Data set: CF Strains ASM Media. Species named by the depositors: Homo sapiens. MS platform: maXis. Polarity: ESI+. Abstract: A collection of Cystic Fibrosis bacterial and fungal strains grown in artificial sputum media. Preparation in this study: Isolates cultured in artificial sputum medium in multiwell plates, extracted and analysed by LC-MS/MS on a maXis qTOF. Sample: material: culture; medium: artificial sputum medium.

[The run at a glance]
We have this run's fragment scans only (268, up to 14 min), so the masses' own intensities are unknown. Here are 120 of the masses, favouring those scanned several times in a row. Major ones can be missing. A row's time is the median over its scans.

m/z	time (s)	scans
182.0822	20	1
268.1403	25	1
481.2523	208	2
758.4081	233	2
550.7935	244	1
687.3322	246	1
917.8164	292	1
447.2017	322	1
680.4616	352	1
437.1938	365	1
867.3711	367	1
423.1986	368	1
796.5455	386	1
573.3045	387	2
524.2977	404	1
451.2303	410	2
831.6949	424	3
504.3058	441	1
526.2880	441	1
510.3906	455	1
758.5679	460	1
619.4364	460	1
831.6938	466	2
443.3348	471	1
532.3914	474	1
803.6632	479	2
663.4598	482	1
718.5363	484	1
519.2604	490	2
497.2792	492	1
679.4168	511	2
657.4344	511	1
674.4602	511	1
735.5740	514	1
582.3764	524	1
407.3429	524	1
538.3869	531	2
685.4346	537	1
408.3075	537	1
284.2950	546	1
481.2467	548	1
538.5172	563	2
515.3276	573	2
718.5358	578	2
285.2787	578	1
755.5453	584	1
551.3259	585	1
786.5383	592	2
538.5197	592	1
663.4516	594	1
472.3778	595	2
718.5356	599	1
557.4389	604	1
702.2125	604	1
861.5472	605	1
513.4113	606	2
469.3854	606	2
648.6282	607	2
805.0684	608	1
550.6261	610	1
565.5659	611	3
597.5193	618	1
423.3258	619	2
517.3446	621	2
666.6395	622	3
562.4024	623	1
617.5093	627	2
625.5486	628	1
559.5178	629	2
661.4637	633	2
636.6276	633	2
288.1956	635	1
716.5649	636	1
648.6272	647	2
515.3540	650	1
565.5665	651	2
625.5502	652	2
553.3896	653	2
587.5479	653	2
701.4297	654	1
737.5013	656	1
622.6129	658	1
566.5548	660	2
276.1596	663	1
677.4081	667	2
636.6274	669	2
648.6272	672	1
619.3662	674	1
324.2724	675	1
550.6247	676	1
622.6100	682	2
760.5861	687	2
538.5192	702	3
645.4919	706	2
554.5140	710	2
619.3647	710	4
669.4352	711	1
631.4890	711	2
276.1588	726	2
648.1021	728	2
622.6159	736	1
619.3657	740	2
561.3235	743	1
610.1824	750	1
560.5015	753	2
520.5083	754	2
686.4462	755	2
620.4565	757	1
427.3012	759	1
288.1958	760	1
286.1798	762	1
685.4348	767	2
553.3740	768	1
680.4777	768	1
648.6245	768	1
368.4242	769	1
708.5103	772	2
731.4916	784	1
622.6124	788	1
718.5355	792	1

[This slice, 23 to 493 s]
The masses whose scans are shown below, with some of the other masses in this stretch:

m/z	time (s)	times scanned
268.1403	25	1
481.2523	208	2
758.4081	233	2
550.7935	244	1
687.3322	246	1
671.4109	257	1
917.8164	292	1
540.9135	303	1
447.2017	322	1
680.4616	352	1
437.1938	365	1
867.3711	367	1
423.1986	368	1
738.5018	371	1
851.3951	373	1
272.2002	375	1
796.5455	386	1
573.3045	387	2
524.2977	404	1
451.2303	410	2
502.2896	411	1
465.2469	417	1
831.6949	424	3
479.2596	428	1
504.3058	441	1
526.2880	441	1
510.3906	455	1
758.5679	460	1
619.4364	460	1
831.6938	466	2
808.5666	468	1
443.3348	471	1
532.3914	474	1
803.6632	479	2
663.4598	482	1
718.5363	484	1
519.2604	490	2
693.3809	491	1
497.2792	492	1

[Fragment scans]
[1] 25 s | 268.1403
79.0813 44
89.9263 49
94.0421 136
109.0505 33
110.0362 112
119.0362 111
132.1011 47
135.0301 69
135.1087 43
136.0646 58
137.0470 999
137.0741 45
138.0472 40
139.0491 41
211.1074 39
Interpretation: Likely formula C11H17N5O3 ([M+H]+, ion C11H18N5O3+). This scan alone may not settle the call. Confidence 0.84.
Fragment ions: 119.0362: C5H3N4+ | 132.1011: C6H14NO2+ | 135.0301: C5H3N4O+

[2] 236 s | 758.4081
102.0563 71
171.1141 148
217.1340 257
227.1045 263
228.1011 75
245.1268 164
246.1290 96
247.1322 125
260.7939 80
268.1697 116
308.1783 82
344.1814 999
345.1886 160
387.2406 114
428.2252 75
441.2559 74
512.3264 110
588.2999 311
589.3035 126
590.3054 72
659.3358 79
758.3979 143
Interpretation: Likely formula C37H55N7O10 ([M+H]+, ion C37H56N7O10+). This scan alone may not settle the call. Confidence 0.76.
Ranked candidates for C37H55N7O10 [M+H]+: 16% CC(NC(=O)C(N)C(C)C)C(=O)N1CCCC1C(=O)NC(Cc1ccccc1)C(=O)N1CCCC1C(=O)NC(CCC(=O)O)C(=O)NC(C(=O)O)C(C)C (in silico) | 84% other
Fragment ions: 102.0563: C4H8NO2+ | 171.1141: C8H15N2O2+ | 217.1340: C13H17N2O+ | 268.1697: C18H22NO+ | 659.3358: C32H47N6O9+ loss of C5H9NO

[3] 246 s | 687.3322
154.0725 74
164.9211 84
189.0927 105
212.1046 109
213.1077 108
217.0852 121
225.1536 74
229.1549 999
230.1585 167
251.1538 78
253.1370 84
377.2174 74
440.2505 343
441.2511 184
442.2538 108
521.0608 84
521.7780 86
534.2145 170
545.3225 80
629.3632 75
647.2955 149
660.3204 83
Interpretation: No confident formula. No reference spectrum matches.

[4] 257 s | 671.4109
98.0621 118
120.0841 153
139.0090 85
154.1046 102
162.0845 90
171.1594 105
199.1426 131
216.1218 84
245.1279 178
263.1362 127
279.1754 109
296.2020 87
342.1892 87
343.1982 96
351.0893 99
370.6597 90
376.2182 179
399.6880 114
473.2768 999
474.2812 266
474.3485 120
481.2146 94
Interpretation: Ion formula probably C35H55N6O7+. This scan alone may not settle the call. Confidence 0.71.
Fragment ions: 171.1594: C8H19N4+ | 245.1279: C14H17N2O2+ | 263.1362: C9H19N4O5+ | 296.2020: C20H26NO+ | 342.1892: C17H28NO6+ | 343.1982: C15H27N4O5+ | 376.2182: C15H30N5O6+ | 473.2768: C25H37N4O5+ | 474.3485: C31H44N3O+

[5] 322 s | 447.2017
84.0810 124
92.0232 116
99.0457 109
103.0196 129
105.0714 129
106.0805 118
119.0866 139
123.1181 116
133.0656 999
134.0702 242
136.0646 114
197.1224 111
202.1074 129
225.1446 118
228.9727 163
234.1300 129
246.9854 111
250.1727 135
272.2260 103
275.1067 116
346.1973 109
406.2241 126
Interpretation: Low-mass fragments fit 123.1181 C9H15+, 119.0866 C9H11+, 84.0810 C5H10N+. No confident formula. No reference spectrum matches.

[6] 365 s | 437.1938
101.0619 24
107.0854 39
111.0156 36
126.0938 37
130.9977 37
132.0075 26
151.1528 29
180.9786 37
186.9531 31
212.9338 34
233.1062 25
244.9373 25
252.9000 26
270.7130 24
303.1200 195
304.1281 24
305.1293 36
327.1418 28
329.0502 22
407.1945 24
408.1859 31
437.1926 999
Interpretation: Ion formula probably C24H30NaO6+. This scan alone may not settle the call.

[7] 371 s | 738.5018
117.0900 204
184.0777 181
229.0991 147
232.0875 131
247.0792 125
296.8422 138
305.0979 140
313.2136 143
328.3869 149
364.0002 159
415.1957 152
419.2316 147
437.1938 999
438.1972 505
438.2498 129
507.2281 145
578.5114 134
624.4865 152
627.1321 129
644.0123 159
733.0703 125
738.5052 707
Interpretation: Ion formula probably C41H73NO8P+. This scan alone may not settle the call.

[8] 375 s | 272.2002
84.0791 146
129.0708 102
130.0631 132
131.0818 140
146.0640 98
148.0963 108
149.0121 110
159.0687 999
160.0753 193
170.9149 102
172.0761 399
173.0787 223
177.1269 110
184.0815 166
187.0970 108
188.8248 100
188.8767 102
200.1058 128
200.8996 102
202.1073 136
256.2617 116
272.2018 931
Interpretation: Tentatively 2-Nonylquinolin-4(1h)-One, CCCCCCCCCc1cc(=O)c2ccccc2[nH]1 or a related isomer (C18H25NO, [M+H]+). Confidence 0.57.
Ranked candidates for C18H25NO [M+H]+: 21% 2-Nonylquinolin-4(1h)-One, CCCCCCCCCc1cc(=O)c2ccccc2[nH]1 | 79% other
Fragment ions: 129.0708: C10H9+ | 160.0753: C10H10NO+ | 172.0761: C11H10NO+ | 177.1269: C12H17O+ loss of C6H9N | 200.1058: C13H14NO+ loss of C5H12 | 272.2018: C18H26NO+ precursor

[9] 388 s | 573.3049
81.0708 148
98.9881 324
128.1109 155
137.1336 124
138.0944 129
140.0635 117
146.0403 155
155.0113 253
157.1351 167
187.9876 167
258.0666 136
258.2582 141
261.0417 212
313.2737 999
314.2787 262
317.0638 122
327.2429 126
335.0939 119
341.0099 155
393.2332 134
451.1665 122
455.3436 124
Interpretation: Tentatively the lipid LPI 16:0 (C25H49O12P, [M+H]+).

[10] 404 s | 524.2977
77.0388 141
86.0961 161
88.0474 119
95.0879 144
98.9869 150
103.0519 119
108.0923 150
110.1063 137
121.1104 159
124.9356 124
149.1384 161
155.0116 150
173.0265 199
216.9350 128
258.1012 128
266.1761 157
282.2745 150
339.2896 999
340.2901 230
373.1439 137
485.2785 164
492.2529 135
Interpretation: Tentatively the lipid LPS 18:1 (C24H46NO9P, [M+H]+). Confidence 0.57.
Fragment ions: 77.0388: C6H5+ | 86.0961: C5H12N+ | 266.1761: C15H24NO3+ | 339.2896: C21H39O3+

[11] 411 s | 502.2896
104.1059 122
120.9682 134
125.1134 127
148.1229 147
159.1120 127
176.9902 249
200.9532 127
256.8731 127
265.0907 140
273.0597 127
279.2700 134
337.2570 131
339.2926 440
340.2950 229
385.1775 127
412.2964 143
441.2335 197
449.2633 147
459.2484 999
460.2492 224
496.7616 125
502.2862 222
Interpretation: Likely formula C23H46NO7P ([M+Na]+, ion C23H46NNaO7P+). Confidence 0.96.
Fragment ions: 104.1059: C5H14NO+ | 120.9682: C2H2O4P+ | 279.2700: C19H35O+ | 459.2484: C21H41NaO7P+ loss of C2H5N | 502.2862: C23H46NNaO7P+ precursor

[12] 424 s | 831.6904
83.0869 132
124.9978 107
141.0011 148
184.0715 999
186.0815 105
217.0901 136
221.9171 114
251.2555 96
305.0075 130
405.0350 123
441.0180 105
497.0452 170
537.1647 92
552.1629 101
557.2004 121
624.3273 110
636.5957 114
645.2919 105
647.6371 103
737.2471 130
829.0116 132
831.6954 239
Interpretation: Ion formula probably C47H96N2O7P+. This scan alone may not settle the call.

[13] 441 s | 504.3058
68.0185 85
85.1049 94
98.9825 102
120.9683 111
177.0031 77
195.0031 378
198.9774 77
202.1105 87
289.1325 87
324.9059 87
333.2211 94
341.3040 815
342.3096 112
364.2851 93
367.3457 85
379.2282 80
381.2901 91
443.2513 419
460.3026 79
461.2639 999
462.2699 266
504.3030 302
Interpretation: Likely the lipid LPE 18:0 (C23H48NO7P, [M+Na]+). Confidence 0.81.
Fragment ions: 120.9683: C2H2O4P+ | 195.0031: C3H9NaO6P+ | 341.3040: C21H41O3+ | 443.2513: C21H41NaO6P+ loss of C2H7NO | 461.2639: C21H43NaO7P+ loss of C2H5N | 504.3030: C23H48NNaO7P+ precursor

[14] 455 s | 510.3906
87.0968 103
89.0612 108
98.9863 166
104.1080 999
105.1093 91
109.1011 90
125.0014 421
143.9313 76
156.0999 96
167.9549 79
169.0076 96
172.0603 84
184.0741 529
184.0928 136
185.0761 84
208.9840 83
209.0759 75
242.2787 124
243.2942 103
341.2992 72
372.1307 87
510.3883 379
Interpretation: Likely formula C26H56NO6P ([M+H]+, ion C26H57NO6P+). Confidence 0.78. Likely class: Glycerophospholipids.
Fragment ions: 104.1080: C5H14NO+ | 109.1011: C8H13+ | 184.0741: C5H15NO4P+ | 510.3883: C26H57NO6P+ precursor

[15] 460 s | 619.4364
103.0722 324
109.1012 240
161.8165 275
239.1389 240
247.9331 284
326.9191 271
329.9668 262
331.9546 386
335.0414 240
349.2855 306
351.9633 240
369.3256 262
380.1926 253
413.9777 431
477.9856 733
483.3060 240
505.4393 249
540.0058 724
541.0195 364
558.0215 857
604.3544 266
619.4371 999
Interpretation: Low-mass fragments fit 109.1012 C8H13+. No confident formula. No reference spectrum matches.

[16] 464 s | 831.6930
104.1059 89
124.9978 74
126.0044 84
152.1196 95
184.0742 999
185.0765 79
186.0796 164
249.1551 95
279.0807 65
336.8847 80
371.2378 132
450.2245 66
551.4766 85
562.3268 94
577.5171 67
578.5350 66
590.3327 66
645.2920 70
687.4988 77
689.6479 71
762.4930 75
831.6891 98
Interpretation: Ion formula probably C47H96N2O7P+.
Fragment ions: 104.1059: C5H14NO+ | 124.9978: C4HN2O3+ | 831.6891: C47H96N2O7P+ precursor

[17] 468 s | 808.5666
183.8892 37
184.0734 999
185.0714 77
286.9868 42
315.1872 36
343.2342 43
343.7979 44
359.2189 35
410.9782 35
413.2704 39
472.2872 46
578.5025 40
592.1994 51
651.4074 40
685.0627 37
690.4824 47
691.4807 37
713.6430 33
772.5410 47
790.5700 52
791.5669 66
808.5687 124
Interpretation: Likely formula C42H82NO11P ([M+H]+, ion C42H83NO11P+). This scan alone may not settle the call. Confidence 0.76.
Ranked candidates: 27% CCCCCCCCCCCCCCCC(=O)OCC(COP(=O)([O-])OCC[N+](C)(C)C)OC(=O)CCCCCCCC1OOC(CCCCCCCC)O1 as [M+H]+ | 10% CCCCCCCCCCCCCCCC(=O)OCC(COP(=O)(O)OCC[N+](C)(C)C)OC(=O)CCCCCCCC1OOOC1CCCCCCCC as [M]+ | 63% other
Fragment ions: 184.0734: C5H15NO4P+ | 808.5687: C42H83NO11P+ precursor

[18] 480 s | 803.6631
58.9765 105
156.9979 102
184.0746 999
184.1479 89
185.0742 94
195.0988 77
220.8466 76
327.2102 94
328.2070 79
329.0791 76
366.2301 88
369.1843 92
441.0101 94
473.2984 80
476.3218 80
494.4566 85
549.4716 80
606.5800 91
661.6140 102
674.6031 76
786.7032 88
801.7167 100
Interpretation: Tentatively the lipid SM 40:1;O3 (C45H91N2O7P, [M+H]+). Confidence 0.69.
Fragment ions: 494.4566: C31H60NO3+ | 606.5800: C39H76NO3+

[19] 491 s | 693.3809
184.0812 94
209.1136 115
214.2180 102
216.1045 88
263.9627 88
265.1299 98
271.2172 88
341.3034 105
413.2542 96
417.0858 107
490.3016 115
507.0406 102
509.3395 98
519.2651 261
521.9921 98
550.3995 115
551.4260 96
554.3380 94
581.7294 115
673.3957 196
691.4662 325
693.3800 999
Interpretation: Precursor loses C8H13NO5 to 490.3016. No confident formula. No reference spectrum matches.

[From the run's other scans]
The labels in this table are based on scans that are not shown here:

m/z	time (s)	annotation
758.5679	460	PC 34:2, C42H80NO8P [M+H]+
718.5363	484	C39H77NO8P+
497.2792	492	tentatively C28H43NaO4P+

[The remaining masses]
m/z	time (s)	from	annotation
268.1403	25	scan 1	probably C11H17N5O3 [M+H]+
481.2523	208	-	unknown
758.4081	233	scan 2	probably C37H55N7O10 [M+H]+
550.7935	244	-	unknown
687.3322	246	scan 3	unknown
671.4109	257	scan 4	tentatively C35H55N6O7+
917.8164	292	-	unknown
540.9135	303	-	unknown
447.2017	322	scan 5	unknown
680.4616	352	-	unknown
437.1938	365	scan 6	tentatively C24H30NaO6+
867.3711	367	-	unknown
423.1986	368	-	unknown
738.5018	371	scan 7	tentatively C41H73NO8P+
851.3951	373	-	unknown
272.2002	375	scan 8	tentatively 2-Nonylquinolin-4(1h)-One or an isomer, C18H25NO [M+H]+
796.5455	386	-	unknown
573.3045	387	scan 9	tentatively LPI 16:0, C25H49O12P [M+H]+
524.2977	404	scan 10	tentatively LPS 18:1, C24H46NO9P [M+H]+
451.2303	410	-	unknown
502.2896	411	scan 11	probably C23H46NO7P [M+Na]+
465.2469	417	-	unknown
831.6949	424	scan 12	tentatively C47H96N2O7P+
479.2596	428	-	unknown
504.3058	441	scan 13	likely LPE 18:0, C23H48NO7P [M+Na]+
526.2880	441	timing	probably [M+2Na-H]+ of the molecule that gives 504.3058 (likely LPE 18:0)
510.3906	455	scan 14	probably C26H56NO6P [M+H]+
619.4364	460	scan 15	unknown
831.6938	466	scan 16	tentatively C47H96N2O7P+
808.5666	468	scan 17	probably C42H82NO11P [M+H]+
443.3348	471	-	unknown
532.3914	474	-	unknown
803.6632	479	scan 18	tentatively SM 40:1;O3, C45H91N2O7P [M+H]+
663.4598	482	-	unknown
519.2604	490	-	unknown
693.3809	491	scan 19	unknown

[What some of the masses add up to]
- At 441 s, 2 masses probably come from one molecule, likely LPE 18:0 (C23H48NO7P): 504.3058 [M+Na]+ and 526.2880 [M+2Na-H]+.